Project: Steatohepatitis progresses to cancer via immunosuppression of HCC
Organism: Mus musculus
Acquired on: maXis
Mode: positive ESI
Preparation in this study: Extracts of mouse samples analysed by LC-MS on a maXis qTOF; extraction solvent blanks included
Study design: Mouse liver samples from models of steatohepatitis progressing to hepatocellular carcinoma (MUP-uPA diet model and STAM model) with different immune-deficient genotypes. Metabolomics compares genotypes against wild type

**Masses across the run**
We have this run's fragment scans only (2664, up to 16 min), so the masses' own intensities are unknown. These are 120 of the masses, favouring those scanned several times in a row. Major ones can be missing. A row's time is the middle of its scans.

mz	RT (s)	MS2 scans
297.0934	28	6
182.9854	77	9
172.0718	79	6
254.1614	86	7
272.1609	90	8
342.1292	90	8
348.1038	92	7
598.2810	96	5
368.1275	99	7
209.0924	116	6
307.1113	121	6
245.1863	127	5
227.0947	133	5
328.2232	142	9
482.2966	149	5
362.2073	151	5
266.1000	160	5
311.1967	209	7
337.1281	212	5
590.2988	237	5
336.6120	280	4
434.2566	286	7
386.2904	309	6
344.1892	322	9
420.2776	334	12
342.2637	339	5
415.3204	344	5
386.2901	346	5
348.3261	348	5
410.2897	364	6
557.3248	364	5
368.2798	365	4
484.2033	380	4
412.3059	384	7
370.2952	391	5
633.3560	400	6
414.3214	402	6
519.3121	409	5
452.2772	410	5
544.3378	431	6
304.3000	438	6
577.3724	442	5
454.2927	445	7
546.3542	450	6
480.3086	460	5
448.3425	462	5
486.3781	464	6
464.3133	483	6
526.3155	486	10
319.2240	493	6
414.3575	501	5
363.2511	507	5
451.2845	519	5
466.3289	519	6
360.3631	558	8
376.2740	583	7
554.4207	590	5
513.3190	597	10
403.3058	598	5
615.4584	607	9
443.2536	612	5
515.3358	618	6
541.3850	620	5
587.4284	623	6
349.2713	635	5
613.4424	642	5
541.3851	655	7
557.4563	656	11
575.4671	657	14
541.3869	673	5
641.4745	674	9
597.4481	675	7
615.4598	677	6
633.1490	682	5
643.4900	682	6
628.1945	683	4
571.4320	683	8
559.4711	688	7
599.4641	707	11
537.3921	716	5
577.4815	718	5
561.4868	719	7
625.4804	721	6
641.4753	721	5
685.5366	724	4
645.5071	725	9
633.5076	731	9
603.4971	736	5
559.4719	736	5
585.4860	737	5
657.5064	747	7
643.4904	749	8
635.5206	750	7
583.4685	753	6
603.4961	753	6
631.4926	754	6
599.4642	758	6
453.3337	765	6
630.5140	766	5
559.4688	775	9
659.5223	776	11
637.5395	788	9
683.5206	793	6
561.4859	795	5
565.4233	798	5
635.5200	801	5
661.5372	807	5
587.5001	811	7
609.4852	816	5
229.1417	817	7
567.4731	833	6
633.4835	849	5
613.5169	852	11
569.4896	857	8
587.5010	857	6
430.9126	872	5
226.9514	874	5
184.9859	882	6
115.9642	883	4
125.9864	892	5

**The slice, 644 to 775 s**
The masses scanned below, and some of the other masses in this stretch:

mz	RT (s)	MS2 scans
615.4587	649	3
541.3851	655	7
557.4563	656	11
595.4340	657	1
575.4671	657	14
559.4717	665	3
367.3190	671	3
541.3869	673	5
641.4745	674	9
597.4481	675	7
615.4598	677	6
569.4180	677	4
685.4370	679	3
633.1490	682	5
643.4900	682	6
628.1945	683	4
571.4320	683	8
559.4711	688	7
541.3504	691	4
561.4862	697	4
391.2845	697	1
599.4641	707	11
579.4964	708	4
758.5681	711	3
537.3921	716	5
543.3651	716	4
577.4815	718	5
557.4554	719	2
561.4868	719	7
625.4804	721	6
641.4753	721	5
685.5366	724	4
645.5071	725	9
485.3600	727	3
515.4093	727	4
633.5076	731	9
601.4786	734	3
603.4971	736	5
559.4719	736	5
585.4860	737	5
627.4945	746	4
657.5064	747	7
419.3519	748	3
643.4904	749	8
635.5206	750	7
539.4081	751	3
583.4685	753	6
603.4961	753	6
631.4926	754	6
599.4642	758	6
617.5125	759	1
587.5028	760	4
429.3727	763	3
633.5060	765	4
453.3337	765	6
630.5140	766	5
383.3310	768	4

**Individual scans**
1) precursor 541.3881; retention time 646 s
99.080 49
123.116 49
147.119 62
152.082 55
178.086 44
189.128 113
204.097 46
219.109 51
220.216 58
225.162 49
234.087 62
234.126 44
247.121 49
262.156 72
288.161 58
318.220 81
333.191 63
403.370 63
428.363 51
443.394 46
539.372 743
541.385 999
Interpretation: Tentative composition C34H53O5+. This scan alone may not settle the call.

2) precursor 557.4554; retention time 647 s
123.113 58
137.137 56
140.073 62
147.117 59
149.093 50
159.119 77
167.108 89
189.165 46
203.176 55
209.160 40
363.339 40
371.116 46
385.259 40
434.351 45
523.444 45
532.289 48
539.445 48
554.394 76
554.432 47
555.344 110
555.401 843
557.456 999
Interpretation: Tentative composition C36H61O4+. This scan alone may not settle the call.

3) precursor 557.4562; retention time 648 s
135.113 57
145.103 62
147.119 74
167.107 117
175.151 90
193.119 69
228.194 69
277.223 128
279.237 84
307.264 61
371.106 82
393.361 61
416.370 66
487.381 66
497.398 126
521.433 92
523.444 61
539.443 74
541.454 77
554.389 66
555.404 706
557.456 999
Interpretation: Tentative composition C36H61O4+.

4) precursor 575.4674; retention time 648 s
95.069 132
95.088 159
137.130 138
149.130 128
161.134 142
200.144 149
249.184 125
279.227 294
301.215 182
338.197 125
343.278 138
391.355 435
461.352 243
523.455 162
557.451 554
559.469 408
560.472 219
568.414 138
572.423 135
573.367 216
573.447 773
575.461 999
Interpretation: Tentative composition C36H63O5+.

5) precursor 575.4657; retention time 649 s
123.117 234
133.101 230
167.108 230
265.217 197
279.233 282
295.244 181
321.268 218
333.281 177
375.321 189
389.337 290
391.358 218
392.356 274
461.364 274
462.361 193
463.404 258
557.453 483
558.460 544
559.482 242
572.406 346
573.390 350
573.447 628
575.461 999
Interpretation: Tentative composition C36H63O5+. This scan alone may not settle the call.

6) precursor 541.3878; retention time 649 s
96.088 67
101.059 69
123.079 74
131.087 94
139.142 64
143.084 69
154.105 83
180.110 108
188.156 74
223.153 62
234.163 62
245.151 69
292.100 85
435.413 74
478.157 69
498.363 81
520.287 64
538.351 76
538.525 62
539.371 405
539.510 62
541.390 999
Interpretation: Tentative composition C34H53O5+. This scan alone may not settle the call.

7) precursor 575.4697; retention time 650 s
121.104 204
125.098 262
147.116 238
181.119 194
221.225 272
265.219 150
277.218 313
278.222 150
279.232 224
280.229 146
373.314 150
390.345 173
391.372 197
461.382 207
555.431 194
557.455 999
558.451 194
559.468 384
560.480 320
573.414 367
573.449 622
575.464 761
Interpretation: The ion is C36H63O5+. This scan alone may not settle the call.

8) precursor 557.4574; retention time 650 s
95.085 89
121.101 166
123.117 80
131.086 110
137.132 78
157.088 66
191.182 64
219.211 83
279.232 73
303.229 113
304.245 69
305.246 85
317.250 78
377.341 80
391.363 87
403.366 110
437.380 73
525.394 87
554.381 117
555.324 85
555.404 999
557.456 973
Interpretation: Tentative composition C36H61O4+. This scan alone may not settle the call.

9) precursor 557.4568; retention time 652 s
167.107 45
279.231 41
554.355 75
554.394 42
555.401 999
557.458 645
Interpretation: Tentative composition C36H61O4+. This scan alone may not settle the call. Some main peaks are unassigned, so the spectrum may be mixed.

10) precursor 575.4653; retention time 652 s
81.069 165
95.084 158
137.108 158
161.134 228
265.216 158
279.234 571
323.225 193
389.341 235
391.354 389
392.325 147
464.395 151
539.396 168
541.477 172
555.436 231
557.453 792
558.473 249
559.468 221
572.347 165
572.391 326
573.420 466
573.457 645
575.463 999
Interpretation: Tentative composition C36H63O5+. This scan alone may not settle the call.

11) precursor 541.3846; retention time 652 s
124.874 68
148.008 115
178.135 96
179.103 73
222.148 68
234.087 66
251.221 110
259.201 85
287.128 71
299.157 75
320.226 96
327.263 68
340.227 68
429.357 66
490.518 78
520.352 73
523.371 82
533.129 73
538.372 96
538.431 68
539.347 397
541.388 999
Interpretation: Tentative composition C34H53O5+. This scan alone may not settle the call.

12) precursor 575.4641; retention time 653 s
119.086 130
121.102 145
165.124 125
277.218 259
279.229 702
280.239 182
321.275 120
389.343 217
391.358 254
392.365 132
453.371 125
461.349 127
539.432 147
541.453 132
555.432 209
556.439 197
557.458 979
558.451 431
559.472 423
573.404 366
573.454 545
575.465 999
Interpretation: Tentative composition C36H63O5+. This scan alone may not settle the call.

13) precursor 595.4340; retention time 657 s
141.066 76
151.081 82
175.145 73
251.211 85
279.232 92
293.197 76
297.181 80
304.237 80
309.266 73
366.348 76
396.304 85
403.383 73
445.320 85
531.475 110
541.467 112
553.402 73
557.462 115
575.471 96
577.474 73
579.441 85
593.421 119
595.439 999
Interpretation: Tentative composition C33H64NaO5S+. This ion alone may not settle the call.

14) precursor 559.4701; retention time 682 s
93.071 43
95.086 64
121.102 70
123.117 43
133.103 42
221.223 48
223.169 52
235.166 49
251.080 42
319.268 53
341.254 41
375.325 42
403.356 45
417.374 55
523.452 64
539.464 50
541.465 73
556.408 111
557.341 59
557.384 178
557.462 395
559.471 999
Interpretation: Tentative composition C36H63O4+. This scan alone may not settle the call.

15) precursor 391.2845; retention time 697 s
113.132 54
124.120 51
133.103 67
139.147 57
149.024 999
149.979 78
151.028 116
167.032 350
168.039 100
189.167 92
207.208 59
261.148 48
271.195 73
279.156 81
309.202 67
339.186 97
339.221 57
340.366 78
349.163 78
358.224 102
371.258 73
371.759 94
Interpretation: Likely formula C24H38O4 ([M+H]+, ion C24H39O4+). Confidence 0.91. Class: Benzene and substituted derivatives.
Annotated peaks: m/z 113.132 C8H17+ | m/z 139.147 C10H19+ | m/z 149.024 C8H5O3+ | m/z 167.032 C8H7O4+ | m/z 207.208 C15H27+ | m/z 261.148 C16H21O3+ | m/z 279.156 C16H23O4+

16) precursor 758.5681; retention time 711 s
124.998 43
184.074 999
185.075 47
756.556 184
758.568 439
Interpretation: PC 34:2, C42H80NO8P, [M+H]+; phosphatidylcholine by its class-specific fragments.
Annotated peaks: m/z 124.998 C2H6O4P+ | m/z 758.568 C42H81NO8P+ precursor

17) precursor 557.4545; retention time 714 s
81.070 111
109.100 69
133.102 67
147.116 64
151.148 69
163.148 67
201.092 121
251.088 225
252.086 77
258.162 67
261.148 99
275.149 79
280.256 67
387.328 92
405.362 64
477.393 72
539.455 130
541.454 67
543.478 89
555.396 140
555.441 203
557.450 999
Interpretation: Tentative composition C36H61O4+. This scan alone may not settle the call.

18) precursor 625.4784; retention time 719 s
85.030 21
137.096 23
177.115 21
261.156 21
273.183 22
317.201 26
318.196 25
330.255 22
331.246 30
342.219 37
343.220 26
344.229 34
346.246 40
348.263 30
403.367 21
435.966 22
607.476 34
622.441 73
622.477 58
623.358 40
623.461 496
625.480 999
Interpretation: Tentative composition C40H65O5+. This scan alone may not settle the call.

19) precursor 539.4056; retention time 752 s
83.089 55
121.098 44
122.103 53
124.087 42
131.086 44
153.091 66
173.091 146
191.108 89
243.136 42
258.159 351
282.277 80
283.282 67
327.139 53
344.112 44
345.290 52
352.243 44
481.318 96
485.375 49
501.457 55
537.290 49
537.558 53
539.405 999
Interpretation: Precursor loses 3 H2O to 485.375. Fragments with one fitting formula: 131.086 C10H11+. No confident formula. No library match.

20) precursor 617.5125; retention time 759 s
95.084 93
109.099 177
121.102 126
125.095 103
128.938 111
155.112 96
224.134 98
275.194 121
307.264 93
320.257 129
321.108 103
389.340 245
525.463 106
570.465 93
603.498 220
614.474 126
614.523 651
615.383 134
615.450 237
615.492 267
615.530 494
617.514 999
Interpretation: Tentative composition C39H69O5+. This scan alone may not settle the call.

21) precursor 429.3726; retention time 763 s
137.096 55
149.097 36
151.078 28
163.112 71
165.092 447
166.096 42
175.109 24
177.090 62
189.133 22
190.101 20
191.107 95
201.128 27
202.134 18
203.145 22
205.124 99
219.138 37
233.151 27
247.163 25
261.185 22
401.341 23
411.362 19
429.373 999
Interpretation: The ion is C29H49O2+. Confidence 0.99. Class: Prenol lipids.
Structure candidates, most likely first: Cc1c(C)c2c(c(C)c1O)C=CC(C)(CCCC(C)CCCC(C)CCCC(C)C)O2 as [M+H]+ 0.12 | Tocopherylquinone, CC1=C(C)C(=O)C(CCC(C)(O)CCCC(C)CCCC(C)CCCC(C)C)=C(C)C1=O as [M+H-H2O]+ 0.09 | Cc1c(C)c2c(c(C)c1O)CCC(C)(CCCC(C)CCCC(C)CCCC(C)(C)O)O2 as [M+H-H2O]+ 0.04 | 13-hydroxy-alpha-tocopherol, Cc1c(C)c2c(c(C)c1O)CCC(C)(CCCC(C)CCCC(C)CCCC(C)CO)O2 as [M+H-H2O]+ 0.03 | something else 0.72
Annotated peaks: m/z 137.096 C9H13O+ | m/z 149.097 C10H13O+ | m/z 163.112 C11H15O+ | m/z 165.092 C10H13O2+ | m/z 177.090 C11H13O2+ | m/z 191.107 C12H15O2+ | m/z 201.128 C14H17O+ | m/z 219.138 C14H19O2+ | m/z 261.185 C17H25O2+ | m/z 401.341 C27H45O2+ loss of C2H4 | m/z 411.362 C29H47O+ loss of H2O | m/z 429.373 C29H49O2+ precursor

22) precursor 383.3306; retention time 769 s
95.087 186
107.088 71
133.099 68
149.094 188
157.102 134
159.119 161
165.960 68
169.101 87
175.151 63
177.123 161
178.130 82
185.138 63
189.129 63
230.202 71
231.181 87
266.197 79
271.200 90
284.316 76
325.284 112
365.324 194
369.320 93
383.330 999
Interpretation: Tentative composition C27H43O+.

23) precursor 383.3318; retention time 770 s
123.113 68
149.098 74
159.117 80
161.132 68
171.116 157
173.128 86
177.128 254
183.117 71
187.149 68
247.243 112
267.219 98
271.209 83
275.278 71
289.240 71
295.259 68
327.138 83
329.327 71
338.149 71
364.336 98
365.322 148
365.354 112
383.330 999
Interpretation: Tentative composition C27H43O+.

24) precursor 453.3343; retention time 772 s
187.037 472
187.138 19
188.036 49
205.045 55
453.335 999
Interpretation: Tentative composition C30H45O3+. This scan alone may not settle the call. Confidence 0.70.
Annotated peaks: m/z 187.037 C11H7O3+ | m/z 453.335 C30H45O3+ precursor

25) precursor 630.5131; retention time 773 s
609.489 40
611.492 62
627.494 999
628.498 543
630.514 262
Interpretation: Tentative composition C37H69NNaO5+. This ion alone may not settle the call. Some main peaks are unassigned, so the spectrum may be mixed.

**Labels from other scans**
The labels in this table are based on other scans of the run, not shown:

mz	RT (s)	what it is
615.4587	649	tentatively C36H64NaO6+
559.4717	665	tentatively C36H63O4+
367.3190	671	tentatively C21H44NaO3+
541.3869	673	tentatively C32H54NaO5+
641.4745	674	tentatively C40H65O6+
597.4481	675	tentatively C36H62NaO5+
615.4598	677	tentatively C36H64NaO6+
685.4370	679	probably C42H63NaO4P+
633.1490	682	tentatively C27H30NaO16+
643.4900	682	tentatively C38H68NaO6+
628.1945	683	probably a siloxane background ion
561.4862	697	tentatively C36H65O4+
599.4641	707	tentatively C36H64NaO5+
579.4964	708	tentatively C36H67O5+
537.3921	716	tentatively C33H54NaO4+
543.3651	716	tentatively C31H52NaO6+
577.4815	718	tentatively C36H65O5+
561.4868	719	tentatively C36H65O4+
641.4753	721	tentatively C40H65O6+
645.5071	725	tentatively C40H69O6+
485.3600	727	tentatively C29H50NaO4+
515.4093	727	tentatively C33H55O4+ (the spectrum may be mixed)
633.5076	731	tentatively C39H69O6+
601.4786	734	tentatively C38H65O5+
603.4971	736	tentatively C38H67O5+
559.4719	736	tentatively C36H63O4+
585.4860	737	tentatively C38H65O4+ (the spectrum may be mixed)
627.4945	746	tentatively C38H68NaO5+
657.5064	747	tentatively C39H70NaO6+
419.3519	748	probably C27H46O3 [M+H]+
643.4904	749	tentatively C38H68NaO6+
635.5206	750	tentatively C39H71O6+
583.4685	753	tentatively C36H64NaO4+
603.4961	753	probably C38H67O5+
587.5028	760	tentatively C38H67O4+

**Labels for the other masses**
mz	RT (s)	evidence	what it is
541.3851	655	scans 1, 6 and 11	tentatively C34H53O5+
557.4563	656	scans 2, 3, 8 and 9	tentatively C36H61O4+
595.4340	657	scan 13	tentatively C33H64NaO5S+
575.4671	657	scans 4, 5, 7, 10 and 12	tentatively C36H63O5+
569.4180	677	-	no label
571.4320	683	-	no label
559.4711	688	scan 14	tentatively C36H63O4+
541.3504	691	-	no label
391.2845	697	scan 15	probably C24H38O4 [M+H]+
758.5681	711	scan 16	PC 34:2, C42H80NO8P [M+H]+
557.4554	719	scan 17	tentatively C36H61O4+
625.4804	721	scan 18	tentatively C40H65O5+
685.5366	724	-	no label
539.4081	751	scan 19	no label
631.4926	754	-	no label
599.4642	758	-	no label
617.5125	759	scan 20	tentatively C39H69O5+
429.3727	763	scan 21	C29H49O2+
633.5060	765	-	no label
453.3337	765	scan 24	tentatively C30H45O3+
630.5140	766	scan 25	tentatively C37H69NNaO5+ (the spectrum may be mixed)
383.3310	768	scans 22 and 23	tentatively C27H43O+